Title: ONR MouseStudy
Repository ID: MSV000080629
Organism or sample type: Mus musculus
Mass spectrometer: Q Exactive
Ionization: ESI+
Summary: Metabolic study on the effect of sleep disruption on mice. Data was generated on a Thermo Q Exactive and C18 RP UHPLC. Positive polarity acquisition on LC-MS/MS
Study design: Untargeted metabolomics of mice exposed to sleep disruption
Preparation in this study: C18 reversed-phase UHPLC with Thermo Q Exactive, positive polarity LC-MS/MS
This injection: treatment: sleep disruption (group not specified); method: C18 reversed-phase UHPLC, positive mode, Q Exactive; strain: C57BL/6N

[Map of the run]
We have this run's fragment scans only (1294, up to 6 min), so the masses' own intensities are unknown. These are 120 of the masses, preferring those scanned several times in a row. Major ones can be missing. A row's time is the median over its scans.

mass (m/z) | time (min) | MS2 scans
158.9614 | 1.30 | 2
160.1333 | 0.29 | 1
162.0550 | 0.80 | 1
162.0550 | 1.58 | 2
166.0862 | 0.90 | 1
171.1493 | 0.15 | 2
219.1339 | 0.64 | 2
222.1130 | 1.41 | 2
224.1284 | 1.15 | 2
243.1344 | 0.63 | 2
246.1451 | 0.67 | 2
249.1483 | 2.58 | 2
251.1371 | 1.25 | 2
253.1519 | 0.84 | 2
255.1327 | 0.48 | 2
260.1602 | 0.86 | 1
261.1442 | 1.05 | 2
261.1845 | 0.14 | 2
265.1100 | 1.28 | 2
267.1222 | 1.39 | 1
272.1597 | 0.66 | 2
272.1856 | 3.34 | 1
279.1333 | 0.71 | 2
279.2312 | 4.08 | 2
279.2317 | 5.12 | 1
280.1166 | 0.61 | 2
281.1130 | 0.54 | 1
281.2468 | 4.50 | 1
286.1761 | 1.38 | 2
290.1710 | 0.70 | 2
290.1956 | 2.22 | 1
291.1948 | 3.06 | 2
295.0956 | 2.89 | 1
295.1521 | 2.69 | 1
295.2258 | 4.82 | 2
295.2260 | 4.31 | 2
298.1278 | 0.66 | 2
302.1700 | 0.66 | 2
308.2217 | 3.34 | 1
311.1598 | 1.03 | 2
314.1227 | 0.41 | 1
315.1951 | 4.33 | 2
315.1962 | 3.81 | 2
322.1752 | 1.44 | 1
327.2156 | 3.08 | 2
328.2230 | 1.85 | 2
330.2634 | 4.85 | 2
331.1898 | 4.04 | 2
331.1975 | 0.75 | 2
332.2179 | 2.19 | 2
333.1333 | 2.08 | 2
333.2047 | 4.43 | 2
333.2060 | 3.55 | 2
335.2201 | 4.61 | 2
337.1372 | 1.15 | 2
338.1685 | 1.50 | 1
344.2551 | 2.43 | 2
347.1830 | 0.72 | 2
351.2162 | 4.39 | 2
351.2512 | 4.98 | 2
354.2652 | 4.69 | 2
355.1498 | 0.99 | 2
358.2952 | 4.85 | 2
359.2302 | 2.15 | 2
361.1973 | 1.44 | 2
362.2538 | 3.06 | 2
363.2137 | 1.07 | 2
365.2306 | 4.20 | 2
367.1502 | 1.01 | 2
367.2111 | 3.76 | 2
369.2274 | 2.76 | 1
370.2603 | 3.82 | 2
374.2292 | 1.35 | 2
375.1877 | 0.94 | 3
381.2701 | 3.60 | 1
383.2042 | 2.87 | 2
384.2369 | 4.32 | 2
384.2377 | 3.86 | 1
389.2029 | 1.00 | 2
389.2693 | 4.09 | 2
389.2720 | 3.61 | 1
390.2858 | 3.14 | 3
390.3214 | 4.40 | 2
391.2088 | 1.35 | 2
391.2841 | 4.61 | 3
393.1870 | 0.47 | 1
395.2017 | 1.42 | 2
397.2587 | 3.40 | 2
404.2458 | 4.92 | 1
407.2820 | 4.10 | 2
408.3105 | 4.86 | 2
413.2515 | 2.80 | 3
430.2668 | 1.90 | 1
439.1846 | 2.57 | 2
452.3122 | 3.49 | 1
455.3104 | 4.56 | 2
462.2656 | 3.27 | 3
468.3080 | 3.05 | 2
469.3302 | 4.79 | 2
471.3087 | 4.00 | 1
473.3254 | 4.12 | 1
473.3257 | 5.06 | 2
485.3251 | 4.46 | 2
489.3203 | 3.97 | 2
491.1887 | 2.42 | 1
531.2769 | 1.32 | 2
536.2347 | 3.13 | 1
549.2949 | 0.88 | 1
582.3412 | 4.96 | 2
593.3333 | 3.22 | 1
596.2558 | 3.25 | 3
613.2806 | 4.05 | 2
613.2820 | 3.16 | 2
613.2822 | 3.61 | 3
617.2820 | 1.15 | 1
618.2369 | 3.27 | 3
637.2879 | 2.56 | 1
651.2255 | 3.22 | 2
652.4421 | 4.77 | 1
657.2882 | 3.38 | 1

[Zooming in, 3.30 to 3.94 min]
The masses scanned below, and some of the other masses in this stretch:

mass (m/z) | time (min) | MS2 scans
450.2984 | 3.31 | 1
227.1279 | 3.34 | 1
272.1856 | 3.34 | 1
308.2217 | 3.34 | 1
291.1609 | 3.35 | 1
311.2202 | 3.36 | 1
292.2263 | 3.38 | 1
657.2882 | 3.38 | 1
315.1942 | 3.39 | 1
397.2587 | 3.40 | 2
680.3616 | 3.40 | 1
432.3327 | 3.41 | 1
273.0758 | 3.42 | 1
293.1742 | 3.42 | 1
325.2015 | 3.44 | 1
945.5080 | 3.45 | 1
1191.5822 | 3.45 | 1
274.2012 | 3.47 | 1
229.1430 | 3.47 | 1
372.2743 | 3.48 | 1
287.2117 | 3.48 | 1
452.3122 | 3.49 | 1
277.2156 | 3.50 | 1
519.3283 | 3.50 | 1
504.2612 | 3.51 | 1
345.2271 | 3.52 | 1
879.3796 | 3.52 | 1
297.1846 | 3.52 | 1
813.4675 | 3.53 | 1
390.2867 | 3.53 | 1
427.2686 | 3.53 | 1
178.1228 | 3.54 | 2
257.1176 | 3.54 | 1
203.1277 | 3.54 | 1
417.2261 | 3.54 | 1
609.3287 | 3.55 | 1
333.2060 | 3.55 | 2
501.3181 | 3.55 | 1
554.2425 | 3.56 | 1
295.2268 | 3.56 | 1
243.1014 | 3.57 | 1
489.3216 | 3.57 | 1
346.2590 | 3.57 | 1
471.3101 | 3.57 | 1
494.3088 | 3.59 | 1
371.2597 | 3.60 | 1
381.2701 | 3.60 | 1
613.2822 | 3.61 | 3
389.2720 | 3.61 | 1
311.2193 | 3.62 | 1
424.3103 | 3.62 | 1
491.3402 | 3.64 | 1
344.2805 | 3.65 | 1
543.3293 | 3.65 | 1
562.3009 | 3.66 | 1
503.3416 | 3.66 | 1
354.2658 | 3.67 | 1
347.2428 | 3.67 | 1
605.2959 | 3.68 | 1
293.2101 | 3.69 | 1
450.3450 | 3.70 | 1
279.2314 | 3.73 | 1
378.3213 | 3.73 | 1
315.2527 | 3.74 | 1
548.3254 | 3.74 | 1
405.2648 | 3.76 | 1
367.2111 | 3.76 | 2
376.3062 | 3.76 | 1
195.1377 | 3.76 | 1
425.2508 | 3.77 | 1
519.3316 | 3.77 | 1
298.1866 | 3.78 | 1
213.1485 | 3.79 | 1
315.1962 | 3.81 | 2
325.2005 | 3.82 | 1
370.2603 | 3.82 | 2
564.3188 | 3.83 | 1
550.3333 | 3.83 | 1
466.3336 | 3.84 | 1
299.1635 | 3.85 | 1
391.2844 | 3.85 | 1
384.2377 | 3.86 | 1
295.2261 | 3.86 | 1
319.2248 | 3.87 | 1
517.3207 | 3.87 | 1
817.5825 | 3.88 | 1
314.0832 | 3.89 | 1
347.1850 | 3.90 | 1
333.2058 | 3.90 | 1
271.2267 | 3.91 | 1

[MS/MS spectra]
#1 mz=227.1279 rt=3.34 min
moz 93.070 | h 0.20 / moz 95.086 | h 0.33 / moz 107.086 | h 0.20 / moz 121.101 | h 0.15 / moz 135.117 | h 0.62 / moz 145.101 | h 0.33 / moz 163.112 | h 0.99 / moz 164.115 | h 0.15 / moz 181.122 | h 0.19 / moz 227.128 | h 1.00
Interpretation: Composition C12H19O4+; not identified further.
Annotated peaks: 93.070: C7H9+ loss of C5H10O4 | 95.086: C7H11+ loss of C5H8O4 | 107.086: C8H11+ loss of C4H8O4 | 135.117: C10H15+ loss of C2H4O4 | 145.101: C11H13+ | 163.112: C11H15O+ loss of CH2O2 + H2O | 181.122: C11H17O2+ loss of CH2O2 | 227.128: C12H19O4+ (precursor)

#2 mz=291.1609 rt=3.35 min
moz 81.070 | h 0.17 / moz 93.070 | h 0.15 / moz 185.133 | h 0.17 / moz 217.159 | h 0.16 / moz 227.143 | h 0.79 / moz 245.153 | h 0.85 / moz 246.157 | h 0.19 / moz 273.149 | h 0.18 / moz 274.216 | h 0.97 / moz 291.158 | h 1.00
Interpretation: Likely formula C17H22O4 ([M+H]+, ion C17H23O4+).
Annotated peaks: 81.070: C6H9+ | 93.070: C7H9+ loss of C10H14O4 | 185.133: C14H17+ loss of C3H6O4 | 217.159: C15H21O+ loss of C2H2O3 | 227.143: C16H19O+ loss of CH2O2 + H2O | 245.153: C16H21O2+ loss of CH2O2 | 273.149: C17H21O3+ loss of H2O | 291.158: C17H23O4+ (precursor)

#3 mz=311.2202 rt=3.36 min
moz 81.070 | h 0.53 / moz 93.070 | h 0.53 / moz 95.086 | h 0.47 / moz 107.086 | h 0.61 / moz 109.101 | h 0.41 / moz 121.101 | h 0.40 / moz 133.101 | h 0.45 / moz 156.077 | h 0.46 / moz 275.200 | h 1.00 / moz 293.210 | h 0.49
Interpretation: Composition C18H31O4+; not identified further.
Annotated peaks: 81.070: C6H9+ | 93.070: C7H9+ | 95.086: C7H11+ | 107.086: C8H11+ | 109.101: C8H13+ | 275.200: C18H27O2+ loss of 2 H2O | 293.210: C18H29O3+ loss of H2O

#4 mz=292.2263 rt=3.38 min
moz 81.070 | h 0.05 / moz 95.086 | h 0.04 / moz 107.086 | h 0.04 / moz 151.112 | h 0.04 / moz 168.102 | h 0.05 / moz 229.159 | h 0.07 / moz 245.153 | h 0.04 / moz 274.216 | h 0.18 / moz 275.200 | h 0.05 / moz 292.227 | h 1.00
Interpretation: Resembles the [M+H-2H2O]+ spectrum of FA 18:2;O3 (m/z 293.2111); the precursor differs by +HN -O. Ion formula C18H30NO2+. The formula is firmer than the structure.
Annotated peaks: 81.070: C6H9+ | 95.086: C7H11+ loss of C11H19NO2 | 107.086: C8H11+ loss of C10H19NO2 | 151.112: C10H15O+ loss of C8H15NO | 274.216: C18H28NO+ loss of H2O | 275.200: C18H27O2+ loss of NH3 | 292.227: C18H30NO2+ (precursor)

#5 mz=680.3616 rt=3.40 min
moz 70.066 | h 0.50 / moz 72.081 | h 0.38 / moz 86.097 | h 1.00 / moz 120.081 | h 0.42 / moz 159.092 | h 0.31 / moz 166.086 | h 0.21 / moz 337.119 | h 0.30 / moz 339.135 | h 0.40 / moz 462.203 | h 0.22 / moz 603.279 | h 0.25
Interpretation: Small ions: 120.081 C8H10N+, 86.097 C5H12N+, 72.081 C4H10N+, 70.066 C4H8N+.

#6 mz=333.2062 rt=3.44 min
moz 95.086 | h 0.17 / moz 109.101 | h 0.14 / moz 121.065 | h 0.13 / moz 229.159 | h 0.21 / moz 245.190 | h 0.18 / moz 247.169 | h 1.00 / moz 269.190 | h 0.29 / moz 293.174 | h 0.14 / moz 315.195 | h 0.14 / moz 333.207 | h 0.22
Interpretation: Composition C20H29O4+; not identified further.
Annotated peaks: 95.086: C7H11+ | 109.101: C8H13+ | 121.065: C8H9O+ | 229.159: C16H21O+ loss of C4H8O3 | 245.190: C17H25O+ loss of C3H4O3 | 247.169: C16H23O2+ loss of C4H6O2 | 269.190: C19H25O+ loss of CH2O2 + H2O | 293.174: C17H25O4+ loss of C3H4 | 315.195: C20H27O3+ loss of H2O | 333.207: C20H29O4+ (precursor)

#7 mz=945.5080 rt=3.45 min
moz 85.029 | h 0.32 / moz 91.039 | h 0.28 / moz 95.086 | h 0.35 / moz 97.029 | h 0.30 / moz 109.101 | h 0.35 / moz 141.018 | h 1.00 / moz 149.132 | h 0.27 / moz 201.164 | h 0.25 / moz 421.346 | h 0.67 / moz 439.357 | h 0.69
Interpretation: Small ions: 149.132 C11H17+, 109.101 C8H13+, 95.086 C7H11+, 91.039 C3H7O3+, 85.029 C4H5O2+.

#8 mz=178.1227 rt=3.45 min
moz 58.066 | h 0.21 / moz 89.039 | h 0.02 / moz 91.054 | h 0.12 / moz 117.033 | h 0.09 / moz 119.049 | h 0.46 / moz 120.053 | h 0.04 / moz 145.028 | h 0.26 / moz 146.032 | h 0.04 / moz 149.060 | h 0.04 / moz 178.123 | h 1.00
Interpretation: Composition C11H16NO+; not identified further.
Candidates for C11H16NO [M]+, with the chance of each: (2-formylphenyl)methyl-trimethylazanium, C[N+](C)(C)Cc1ccccc1C=O (16%) | trimethyl(phenacyl)azanium, C[N+](C)(C)CC(=O)c1ccccc1 (9%) | (3-formylphenyl)methyl-trimethylazanium, C[N+](C)(C)Cc1cccc(C=O)c1 (6%) | none of these (69%)
Annotated peaks: 58.066: C3H8N+ loss of C8H8O | 89.039: C7H5+ loss of C4H11NO | 91.054: C7H7+ loss of C4H9NO | 119.049: C8H7O+ loss of C3H9N | 178.123: C11H16NO+ (precursor)

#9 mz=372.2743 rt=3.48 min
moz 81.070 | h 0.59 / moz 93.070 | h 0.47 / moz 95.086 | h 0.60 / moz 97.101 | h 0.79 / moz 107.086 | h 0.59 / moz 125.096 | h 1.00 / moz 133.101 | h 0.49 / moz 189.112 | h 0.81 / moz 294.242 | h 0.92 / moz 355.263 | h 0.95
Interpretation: Composition C20H38NO5+; not identified further.
Annotated peaks: 81.070: C6H9+ | 93.070: C7H9+ | 95.086: C7H11+ | 97.101: C7H13+ | 107.086: C8H11+ | 125.096: C8H13O+ | 189.112: C9H17O4+ loss of C11H21NO | 294.242: C18H32NO2+ loss of C2H6O3

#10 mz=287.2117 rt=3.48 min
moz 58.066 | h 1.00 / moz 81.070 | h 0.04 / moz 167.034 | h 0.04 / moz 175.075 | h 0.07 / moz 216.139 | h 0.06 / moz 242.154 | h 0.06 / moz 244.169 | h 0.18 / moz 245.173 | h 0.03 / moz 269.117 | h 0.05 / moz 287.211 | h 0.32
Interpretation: Small ions: 58.066 C3H8N+. Formula candidates: C18H27N2O+, score 0.27.

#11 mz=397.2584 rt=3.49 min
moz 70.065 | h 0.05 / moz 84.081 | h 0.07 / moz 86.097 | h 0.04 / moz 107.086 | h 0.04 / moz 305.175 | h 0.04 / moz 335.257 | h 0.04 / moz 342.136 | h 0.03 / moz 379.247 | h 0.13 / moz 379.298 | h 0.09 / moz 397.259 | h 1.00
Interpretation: Losses from the precursor: H2O to 379.247. Small ions: 107.086 C8H11+, 86.097 C5H12N+, 84.081 C5H10N+, 70.065 C4H8N+.

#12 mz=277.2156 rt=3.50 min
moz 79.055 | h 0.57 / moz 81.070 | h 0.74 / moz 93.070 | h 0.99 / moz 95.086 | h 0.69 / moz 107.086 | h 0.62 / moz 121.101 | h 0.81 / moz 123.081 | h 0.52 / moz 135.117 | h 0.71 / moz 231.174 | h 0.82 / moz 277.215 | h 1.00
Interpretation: Losses from the precursor: C2H6O to 231.174. Small ions: 135.117 C10H15+, 107.086 C8H11+, 95.086 C7H11+, 93.070 C7H9+, 81.070 C6H9+, 79.055 C6H7+.

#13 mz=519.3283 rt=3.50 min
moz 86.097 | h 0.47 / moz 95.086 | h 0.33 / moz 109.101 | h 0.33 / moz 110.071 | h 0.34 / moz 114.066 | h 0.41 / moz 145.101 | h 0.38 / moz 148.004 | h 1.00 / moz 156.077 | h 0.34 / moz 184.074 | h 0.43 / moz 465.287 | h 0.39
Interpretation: Small ions: 145.101 C11H13+, 109.101 C8H13+, 95.086 C7H11+, 86.097 C5H12N+.

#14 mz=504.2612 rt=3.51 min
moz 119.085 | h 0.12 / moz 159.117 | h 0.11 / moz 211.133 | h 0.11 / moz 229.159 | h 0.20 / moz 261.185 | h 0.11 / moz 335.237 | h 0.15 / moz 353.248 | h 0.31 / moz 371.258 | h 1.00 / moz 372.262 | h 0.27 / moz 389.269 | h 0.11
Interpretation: Composition C24H42NO8S+; not identified further.

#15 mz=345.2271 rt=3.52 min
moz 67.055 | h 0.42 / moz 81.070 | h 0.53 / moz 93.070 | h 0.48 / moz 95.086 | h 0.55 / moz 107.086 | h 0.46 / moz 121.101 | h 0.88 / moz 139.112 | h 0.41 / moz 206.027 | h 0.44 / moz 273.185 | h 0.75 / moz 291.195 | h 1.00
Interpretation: Likely formula C18H32O6 ([M+H]+, ion C18H33O6+).
Candidates for C18H32O6 [M+H]+, with the chance of each: delta14-9-PhytoF, CCC(O)C=CC(O)C1CC(O)C(CCCCCCCC(=O)O)O1 (13%) | FA 18:2+4O, CCC(O)C1CC(O)C(C=CC(O)CCCCCCCC(=O)O)O1 (8%) | delta10-13-PhytoF, CCC1OC(C(O)C=CC(O)CCCCCCCC(=O)O)CC1O (6%) | delta14-10-PhytoF, CCC(O)C=CC1OC(C(O)CCCCCCCC(=O)O)CC1O (4%) | none of these (69%)
Annotated peaks: 67.055: C5H7+ | 81.070: C6H9+ | 93.070: C7H9+ | 95.086: C7H11+ | 107.086: C8H11+ | 139.112: C9H15O+ | 273.185: C18H25O2+ | 291.195: C18H27O3+ loss of 3 H2O

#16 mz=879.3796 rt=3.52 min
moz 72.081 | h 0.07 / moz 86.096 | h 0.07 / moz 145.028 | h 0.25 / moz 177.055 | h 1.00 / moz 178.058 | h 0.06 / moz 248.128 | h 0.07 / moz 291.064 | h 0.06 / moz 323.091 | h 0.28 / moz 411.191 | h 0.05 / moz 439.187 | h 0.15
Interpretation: Small ions: 86.096 C5H12N+, 72.081 C4H10N+.

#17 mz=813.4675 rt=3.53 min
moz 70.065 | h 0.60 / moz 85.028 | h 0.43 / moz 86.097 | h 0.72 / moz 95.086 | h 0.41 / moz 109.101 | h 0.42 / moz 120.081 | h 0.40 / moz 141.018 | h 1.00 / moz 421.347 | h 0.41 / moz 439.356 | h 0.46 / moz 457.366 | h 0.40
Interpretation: Small ions: 120.081 C8H10N+, 109.101 C8H13+, 95.086 C7H11+, 86.097 C5H12N+, 85.028 C4H5O2+, 70.065 C4H8N+.

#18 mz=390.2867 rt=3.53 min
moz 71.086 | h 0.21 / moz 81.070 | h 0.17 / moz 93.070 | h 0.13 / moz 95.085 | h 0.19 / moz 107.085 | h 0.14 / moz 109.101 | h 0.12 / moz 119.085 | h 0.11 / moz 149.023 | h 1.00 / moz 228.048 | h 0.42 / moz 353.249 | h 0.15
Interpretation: Likely formula C20H36O6 ([M+NH4]+, ion C20H40NO6+).
Annotated peaks: 71.086: C5H11+ | 81.070: C6H9+ | 93.070: C7H9+ | 95.085: C7H11+ | 107.085: C8H11+ | 109.101: C8H13+ | 119.085: C9H11+ | 149.023: C8H5O3+

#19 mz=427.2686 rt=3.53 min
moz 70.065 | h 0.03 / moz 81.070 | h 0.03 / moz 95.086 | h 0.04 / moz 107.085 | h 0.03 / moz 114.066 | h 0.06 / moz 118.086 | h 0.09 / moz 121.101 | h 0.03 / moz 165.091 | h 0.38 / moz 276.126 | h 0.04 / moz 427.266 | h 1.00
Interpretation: Ion formula probably C23H39O7+. This ion alone may not settle the call.
Annotated peaks: 81.070: C6H9+ | 95.086: C7H11+ | 107.085: C8H11+ | 165.091: C10H13O2+ | 427.266: C23H39O7+ (precursor)

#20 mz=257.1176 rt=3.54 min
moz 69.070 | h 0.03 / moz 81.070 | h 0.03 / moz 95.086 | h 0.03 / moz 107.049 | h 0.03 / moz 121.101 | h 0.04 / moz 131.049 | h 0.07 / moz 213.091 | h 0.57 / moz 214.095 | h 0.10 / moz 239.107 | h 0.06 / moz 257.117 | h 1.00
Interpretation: Composition C16H17O3+; not identified further.
Annotated peaks: 69.070: C5H9+ loss of C11H8O3 | 81.070: C6H9+ loss of C10H8O3 | 95.086: C7H11+ loss of C9H6O3 | 107.049: C7H7O+ loss of C9H10O2 | 131.049: C9H7O+ loss of C7H10O2 | 213.091: C14H13O2+ loss of C2H4O | 239.107: C16H15O2+ loss of H2O | 257.117: C16H17O3+ (precursor)

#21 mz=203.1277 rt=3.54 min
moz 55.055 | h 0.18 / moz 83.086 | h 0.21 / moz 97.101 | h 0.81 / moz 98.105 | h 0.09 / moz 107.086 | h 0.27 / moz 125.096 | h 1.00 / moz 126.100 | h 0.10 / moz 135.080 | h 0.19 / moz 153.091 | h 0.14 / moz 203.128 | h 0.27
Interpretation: Tentatively COC(=O)CCCCCCCC(=O)O (C10H18O4, [M+H]+).
Candidates for C10H18O4 [M+H]+, with the chance of each: COC(=O)CCCCCCCC(=O)O (66%) | Sebacic acid, O=C(O)CCCCCCCCC(=O)O (9%) | none of these (25%)
Annotated peaks: 55.055: C4H7+ loss of C6H12O4 | 83.086: C6H11+ loss of C4H8O4 | 97.101: C7H13+ loss of C3H6O4 | 107.086: C8H11+ | 125.096: C8H13O+ loss of C2H6O3 | 135.080: C9H11O+ | 153.091: C9H13O2+ | 203.128: C10H19O4+ (precursor)

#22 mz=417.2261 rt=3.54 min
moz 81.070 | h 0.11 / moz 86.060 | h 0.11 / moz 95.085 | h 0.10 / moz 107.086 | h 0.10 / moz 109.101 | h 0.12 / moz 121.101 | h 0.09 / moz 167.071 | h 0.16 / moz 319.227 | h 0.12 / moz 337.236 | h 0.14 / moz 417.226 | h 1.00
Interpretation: Comes out with scan 18, and the two masses fit one molecule, C20H36O6, as [M+NH4]+ there and [M+2Na-H]+ here. From this scan alone: Small ions: 109.101 C8H13+, 107.086 C8H11+, 95.085 C7H11+, 86.060 C4H8NO+, 81.070 C6H9+.

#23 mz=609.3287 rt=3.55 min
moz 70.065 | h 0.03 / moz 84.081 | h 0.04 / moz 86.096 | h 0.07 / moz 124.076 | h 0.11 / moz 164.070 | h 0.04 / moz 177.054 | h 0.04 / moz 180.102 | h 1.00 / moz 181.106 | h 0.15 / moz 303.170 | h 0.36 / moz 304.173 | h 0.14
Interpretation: Ion formula probably C33H45N4O7+.
Annotated peaks: 84.081: C5H10N+ | 86.096: C5H12N+ | 124.076: C7H10NO+ | 164.070: C9H10NO2+ | 177.054: C10H9O3+ | 180.102: C10H14NO2+ | 303.170: C17H23N2O3+

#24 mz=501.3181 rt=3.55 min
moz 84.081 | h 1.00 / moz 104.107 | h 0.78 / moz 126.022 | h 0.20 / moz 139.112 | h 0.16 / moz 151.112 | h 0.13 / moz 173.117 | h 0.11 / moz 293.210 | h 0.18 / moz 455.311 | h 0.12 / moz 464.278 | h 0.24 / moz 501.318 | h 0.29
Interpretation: Losses from the precursor: CH2O2 to 455.311. Formula candidates: C25H45N2O8+, score 0.58. The first would be C25H44N2O8 as [M+H]+. Assuming C25H45N2O8+: assigned ions: 455.311 C24H43N2O6+, 293.210 C18H29O3+, 173.117 C9H17O3+, 151.112 C10H15O+, 139.112 C9H15O+, 104.107 C5H14NO+, 84.081 C5H10N+.

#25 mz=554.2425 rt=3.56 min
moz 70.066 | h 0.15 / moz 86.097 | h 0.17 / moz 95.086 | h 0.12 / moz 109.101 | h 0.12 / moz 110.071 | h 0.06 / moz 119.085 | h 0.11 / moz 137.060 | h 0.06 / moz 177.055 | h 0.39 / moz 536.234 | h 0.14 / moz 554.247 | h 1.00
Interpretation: Losses from the precursor: H2O to 536.234. Small ions: 119.085 C9H11+, 109.101 C8H13+, 95.086 C7H11+, 86.097 C5H12N+, 70.066 C4H8N+. Formula candidates: C27H40NO9S+, score 0.09.

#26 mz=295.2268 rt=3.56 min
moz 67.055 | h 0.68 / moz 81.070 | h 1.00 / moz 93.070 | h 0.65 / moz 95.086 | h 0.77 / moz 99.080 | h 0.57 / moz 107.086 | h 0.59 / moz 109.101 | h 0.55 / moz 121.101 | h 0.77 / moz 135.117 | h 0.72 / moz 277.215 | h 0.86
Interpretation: Losses from the precursor: H2O to 277.215. Small ions: 135.117 C10H15+, 109.101 C8H13+, 107.086 C8H11+, 95.086 C7H11+, 93.070 C7H9+, 81.070 C6H9+, 67.055 C5H7+.

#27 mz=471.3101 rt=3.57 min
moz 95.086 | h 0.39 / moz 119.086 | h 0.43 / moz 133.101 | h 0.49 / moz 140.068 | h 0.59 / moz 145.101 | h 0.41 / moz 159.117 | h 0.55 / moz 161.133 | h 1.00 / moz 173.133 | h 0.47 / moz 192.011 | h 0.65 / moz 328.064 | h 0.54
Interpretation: Small ions: 173.133 C13H17+, 161.133 C12H17+, 159.117 C12H15+, 145.101 C11H13+, 119.086 C9H11+, 95.086 C7H11+.

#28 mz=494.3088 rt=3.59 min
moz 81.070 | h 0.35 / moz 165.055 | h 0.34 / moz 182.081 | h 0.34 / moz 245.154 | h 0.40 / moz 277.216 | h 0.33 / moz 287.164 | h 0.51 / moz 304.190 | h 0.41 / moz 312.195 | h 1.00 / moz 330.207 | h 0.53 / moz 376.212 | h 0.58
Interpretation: Likely formula C27H43NO7 ([M+H]+, ion C27H44NO7+).
Annotated peaks: 81.070: C6H9+ | 165.055: C9H9O3+ | 182.081: C9H12NO3+ | 245.154: C16H21O2+ | 277.216: C18H29O2+ | 287.164: C18H23O3+ | 304.190: C18H26NO3+ loss of C9H18O4 | 312.195: C17H28O5+• | 330.207: C20H28NO3+ loss of C7H16O4 | 376.212: C21H30NO5+ loss of C6H14O2

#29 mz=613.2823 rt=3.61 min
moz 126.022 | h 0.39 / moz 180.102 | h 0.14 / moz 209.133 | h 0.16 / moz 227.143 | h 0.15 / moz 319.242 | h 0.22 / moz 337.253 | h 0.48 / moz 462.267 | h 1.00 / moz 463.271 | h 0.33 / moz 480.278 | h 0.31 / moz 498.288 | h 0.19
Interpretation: [M+NH4]+ of C26H45NO10S2; a weak lead is 3-Sulfocholyltaurine, CC(CCC(=O)NCCS(=O)(=O)O)C1CCC2C3C(O)CC4CC(OS(=O)(=O)O)CCC4(C)C3CC(O)C12C or something close to it.
Candidates for C26H45NO10S2 [M+NH4]+, with the chance of each: 3-Sulfocholyltaurine, CC(CCC(=O)NCCS(=O)(=O)O)C1CCC2C3C(O)CC4CC(OS(=O)(=O)O)CCC4(C)C3CC(O)C12C (28%) | CC(CCC(=O)NCCS(=O)(=O)O)C1CCC2C3C(OS(=O)(=O)O)CC4CC(O)CCC4(C)C3CC(O)C12C (14%) | CC(CCC(=O)NCCS(=O)(=O)O)C1CCC2C3C(O)CC4CC(O)CCC4(C)C3CC(OS(=O)(=O)O)C12C (in silico) (3%) | none of these (55%)
Annotated peaks: 126.022: C2H8NO3S+ | 180.102: C10H14NO2+ | 227.143: C16H19O+ | 498.288: C23H48NO6S2+ loss of C3HNO4

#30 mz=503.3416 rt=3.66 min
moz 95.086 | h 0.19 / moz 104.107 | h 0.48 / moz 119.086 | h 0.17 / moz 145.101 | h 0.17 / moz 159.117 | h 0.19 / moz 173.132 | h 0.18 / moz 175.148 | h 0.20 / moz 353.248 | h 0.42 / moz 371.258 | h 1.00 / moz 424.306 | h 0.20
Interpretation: Small ions: 173.132 C13H17+, 159.117 C12H15+, 145.101 C11H13+, 119.086 C9H11+, 104.107 C5H14NO+, 95.086 C7H11+.

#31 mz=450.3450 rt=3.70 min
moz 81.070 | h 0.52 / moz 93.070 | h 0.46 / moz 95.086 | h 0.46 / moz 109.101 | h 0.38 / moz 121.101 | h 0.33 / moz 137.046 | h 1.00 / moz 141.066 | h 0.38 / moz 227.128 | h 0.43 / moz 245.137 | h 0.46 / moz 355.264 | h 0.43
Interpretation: Small ions: 109.101 C8H13+, 95.086 C7H11+, 93.070 C7H9+, 81.070 C6H9+.

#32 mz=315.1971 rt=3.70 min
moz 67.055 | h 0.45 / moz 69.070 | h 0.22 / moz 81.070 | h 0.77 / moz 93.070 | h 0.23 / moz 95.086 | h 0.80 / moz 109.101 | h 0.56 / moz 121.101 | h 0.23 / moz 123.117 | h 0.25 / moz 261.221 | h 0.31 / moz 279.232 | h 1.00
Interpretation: Ion formula probably C20H27O3+.
Annotated peaks: 67.055: C5H7+ | 69.070: C5H9+ | 81.070: C6H9+ | 93.070: C7H9+ | 95.086: C7H11+ | 109.101: C8H13+ | 123.117: C9H15+ loss of C11H12O3

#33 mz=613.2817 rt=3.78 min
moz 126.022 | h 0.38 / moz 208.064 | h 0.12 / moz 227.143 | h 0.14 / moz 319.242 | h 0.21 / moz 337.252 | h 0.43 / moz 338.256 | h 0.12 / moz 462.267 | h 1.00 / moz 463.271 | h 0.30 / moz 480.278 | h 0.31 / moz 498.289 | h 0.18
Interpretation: [M+NH4]+ of C26H45NO10S2; a weak lead is 3-Sulfocholyltaurine, CC(CCC(=O)NCCS(=O)(=O)O)C1CCC2C3C(O)CC4CC(OS(=O)(=O)O)CCC4(C)C3CC(O)C12C or something close to it.
Candidates for C26H45NO10S2 [M+NH4]+, with the chance of each: 3-Sulfocholyltaurine, CC(CCC(=O)NCCS(=O)(=O)O)C1CCC2C3C(O)CC4CC(OS(=O)(=O)O)CCC4(C)C3CC(O)C12C (28%) | CC(CCC(=O)NCCS(=O)(=O)O)C1CCC2C3C(OS(=O)(=O)O)CC4CC(O)CCC4(C)C3CC(O)C12C (14%) | CC(CCC(=O)NCCS(=O)(=O)O)C1CCC2C3C(O)CC4CC(O)CCC4(C)C3CC(OS(=O)(=O)O)C12C (in silico) (3%) | none of these (55%)
Annotated peaks: 126.022: C2H8NO3S+ | 208.064: C7H14NO4S+ | 227.143: C16H19O+ | 498.289: C23H48NO6S2+ loss of C3HNO4

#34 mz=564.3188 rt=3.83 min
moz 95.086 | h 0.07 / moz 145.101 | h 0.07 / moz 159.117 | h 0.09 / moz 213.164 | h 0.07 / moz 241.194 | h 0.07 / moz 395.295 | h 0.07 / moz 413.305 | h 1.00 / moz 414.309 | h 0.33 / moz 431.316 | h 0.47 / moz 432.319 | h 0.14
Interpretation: Likely formula C27H46O9S ([M+NH4]+, ion C27H50NO9S+).
Annotated peaks: 95.086: C7H11+ | 145.101: C11H13+ | 159.117: C12H15+ | 213.164: C16H21+ | 241.194: C18H25+ | 413.305: C24H45O3S+ loss of C3H5NO6

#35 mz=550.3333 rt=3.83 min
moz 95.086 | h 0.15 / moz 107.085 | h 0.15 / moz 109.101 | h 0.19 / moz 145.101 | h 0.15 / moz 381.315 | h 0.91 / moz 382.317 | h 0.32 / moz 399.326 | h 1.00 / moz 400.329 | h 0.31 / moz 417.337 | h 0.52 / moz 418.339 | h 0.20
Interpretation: Small ions: 145.101 C11H13+, 109.101 C8H13+, 107.085 C8H11+, 95.086 C7H11+.

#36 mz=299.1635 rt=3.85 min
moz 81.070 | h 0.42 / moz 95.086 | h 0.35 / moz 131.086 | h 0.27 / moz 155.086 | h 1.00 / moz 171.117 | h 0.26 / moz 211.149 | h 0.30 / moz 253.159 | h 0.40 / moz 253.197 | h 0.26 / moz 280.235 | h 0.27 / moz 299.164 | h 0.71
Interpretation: Composition C19H23O3+; not identified further.
Candidates for C19H22O3 [M+H]+, with the chance of each: CC(=O)c1ccc2c(c1)C1C(=O)OCC3(C)CCCC2(C)C13 (7%) | CC(C)c1ccc2c(c1)C(=O)CC1C3(C)CCCC21OC3=O (4%) | none of these (89%)
Annotated peaks: 81.070: C6H9+ | 95.086: C7H11+ | 131.086: C10H11+ loss of C9H12O3 | 155.086: C12H11+ loss of C7H12O3 | 171.117: C13H15+ loss of C6H8O3 | 211.149: C16H19+ loss of C3H4O3 | 253.159: C18H21O+ loss of CH2O2 | 299.164: C19H23O3+ (precursor)

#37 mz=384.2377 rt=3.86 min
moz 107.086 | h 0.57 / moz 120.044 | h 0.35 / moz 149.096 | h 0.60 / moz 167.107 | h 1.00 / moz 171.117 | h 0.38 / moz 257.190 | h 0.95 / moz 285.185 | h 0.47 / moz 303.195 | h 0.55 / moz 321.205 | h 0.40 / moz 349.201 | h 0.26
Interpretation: Composition C20H34NO6+; not identified further.
Annotated peaks: 107.086: C8H11+ | 149.096: C10H13O+ | 167.107: C10H15O2+ | 171.117: C13H15+ | 257.190: C18H25O+ | 285.185: C19H25O2+ | 303.195: C19H27O3+ | 321.205: C19H29O4+ loss of CH5NO2 | 349.201: C20H29O5+ loss of H2O + NH3

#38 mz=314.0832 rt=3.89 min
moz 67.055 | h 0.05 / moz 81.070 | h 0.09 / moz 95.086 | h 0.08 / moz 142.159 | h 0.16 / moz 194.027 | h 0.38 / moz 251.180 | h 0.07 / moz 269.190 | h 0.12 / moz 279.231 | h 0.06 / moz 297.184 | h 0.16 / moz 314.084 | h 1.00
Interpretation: Small ions: 95.086 C7H11+, 81.070 C6H9+, 67.055 C5H7+.

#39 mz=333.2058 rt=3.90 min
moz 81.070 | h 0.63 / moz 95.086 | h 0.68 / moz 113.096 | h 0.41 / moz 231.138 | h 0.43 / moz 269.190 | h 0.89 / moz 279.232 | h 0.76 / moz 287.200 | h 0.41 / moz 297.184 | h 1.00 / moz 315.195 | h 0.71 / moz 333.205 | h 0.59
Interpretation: Likely formula C20H28O4 ([M+H]+, ion C20H29O4+).
Candidates for C20H28O4 [M+H]+, with the chance of each: CC(C)(O)c1ccc2c(c1)C(O)CC1C(C)(C(=O)O)CCCC21C (10%) | none of these (90%)
Annotated peaks: 81.070: C6H9+ | 95.086: C7H11+ | 113.096: C7H13O+ | 231.138: C15H19O2+ loss of C5H10O2 | 269.190: C19H25O+ loss of CH2O2 + H2O | 287.200: C19H27O2+ loss of CH2O2 | 297.184: C20H25O2+ loss of 2 H2O | 315.195: C20H27O3+ loss of H2O | 333.205: C20H29O4+ (precursor)

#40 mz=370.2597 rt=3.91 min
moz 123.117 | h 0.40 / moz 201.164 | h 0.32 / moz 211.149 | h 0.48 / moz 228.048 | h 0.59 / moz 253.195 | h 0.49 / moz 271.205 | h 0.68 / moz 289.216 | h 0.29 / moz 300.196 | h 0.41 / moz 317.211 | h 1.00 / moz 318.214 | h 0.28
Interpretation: Composition C20H36NO5+; not identified further.
Annotated peaks: 123.117: C9H15+ | 201.164: C15H21+ | 253.195: C19H25+ | 271.205: C19H27O+ | 289.216: C19H29O2+ | 300.196: C19H26NO2+ | 317.211: C20H29O3+ loss of 2 H2O + NH3

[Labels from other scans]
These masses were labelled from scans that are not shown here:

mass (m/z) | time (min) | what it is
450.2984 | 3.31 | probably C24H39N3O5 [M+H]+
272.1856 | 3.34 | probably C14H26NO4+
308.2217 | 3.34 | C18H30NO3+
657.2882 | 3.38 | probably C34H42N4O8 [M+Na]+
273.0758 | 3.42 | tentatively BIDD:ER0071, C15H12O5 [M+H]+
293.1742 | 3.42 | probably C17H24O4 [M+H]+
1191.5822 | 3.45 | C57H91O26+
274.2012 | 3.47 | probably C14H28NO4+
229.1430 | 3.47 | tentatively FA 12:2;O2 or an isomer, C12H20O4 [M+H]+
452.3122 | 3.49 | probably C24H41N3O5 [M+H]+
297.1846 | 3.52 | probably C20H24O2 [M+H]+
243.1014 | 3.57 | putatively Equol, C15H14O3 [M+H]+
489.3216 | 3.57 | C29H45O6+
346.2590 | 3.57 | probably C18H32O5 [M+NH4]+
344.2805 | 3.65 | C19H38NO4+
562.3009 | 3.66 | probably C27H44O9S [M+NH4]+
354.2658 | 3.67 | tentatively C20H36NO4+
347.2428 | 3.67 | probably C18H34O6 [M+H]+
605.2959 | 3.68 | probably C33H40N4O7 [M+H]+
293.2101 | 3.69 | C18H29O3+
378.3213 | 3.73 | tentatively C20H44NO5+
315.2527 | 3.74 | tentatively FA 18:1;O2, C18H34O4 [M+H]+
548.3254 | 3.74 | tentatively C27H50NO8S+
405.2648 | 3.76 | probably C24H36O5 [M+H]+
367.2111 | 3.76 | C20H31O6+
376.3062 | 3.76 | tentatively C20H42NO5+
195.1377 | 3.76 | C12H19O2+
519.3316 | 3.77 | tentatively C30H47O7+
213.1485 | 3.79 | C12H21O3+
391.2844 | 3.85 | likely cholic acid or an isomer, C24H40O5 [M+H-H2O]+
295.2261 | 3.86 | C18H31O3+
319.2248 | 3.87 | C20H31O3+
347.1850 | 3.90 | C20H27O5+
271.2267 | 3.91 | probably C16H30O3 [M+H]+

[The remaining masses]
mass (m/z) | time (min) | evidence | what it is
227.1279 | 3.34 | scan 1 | C12H19O4+
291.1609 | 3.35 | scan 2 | probably C17H22O4 [M+H]+
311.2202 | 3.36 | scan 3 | C18H31O4+
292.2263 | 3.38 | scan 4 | C18H30NO2+
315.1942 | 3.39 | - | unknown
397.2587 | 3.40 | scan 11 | unknown
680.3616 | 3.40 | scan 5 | unknown
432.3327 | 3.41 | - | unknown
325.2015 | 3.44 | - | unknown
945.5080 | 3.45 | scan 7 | unknown
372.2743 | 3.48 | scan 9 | C20H38NO5+
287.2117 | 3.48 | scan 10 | unknown
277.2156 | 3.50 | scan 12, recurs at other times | unknown (perhaps background, or a peak's tail)
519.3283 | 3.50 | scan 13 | unknown
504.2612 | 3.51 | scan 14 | probably C24H42NO8S+
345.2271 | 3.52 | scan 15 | probably C18H32O6 [M+H]+
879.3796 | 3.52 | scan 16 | unknown
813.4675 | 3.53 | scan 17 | unknown
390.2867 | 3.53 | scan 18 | probably C20H36O6 [M+NH4]+
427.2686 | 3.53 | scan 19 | tentatively C23H39O7+
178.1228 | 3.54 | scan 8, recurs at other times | C11H16NO+ (perhaps background, or a peak's tail)
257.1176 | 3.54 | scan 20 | C16H17O3+
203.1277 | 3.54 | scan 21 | tentatively COC(=O)CCCCCCCC(=O)O, C10H18O4 [M+H]+
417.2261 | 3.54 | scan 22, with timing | probably [M+2Na-H]+ of the molecule that gives 390.2867 (C20H36O6)
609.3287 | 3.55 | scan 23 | tentatively C33H45N4O7+
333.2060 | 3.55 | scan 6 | C20H29O4+
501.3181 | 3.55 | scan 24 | unknown
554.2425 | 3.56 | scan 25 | unknown
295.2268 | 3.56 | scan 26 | unknown
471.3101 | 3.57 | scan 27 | unknown
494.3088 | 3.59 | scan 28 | probably C27H43NO7 [M+H]+
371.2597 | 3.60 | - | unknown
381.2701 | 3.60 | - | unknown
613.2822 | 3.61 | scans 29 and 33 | tentatively 3-Sulfocholyltaurine or an isomer, C26H45NO10S2 [M+NH4]+
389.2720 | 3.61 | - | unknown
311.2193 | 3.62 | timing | probably [M+H-2H2O]+ of the molecule that gives 347.2428 (C18H34O6)
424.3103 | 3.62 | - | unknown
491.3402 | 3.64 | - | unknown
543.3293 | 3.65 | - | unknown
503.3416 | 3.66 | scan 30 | unknown
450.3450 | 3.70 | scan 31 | unknown
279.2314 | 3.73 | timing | probably [M+H-2H2O]+ of the molecule that gives 315.2527 (tentatively FA 18:1;O2)
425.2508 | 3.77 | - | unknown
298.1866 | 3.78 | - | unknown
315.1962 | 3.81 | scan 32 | tentatively C20H27O3+
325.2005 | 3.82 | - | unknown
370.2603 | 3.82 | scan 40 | C20H36NO5+
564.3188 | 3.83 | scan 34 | probably C27H46O9S [M+NH4]+
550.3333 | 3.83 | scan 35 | unknown
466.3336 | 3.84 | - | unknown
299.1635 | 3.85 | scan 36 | C19H23O3+
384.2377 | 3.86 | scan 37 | C20H34NO6+
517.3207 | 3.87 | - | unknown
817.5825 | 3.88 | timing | probably [2M+H]+ of the molecule that gives 391.2844 (likely cholic acid or an isomer)
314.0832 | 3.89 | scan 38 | unknown
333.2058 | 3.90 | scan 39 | probably C20H28O4 [M+H]+

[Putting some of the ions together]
- At 3.53 min, 2 masses probably come from one molecule, C20H36O6: 390.2867 [M+NH4]+ and 417.2261 [M+2Na-H]+.
- At 3.67 min, 2 masses probably come from one molecule, C18H34O6: 347.2428 [M+H]+ and 311.2193 [M+H-2H2O]+.
- At 3.74 min, 2 masses probably come from one molecule, tentatively FA 18:1;O2 (C18H34O4): 315.2527 [M+H]+ and 279.2314 [M+H-2H2O]+.
- At 3.85 min, 2 masses probably come from one molecule, likely cholic acid or an isomer (C24H40O5): 391.2844 [M+H-H2O]+ and 817.5825 [2M+H]+.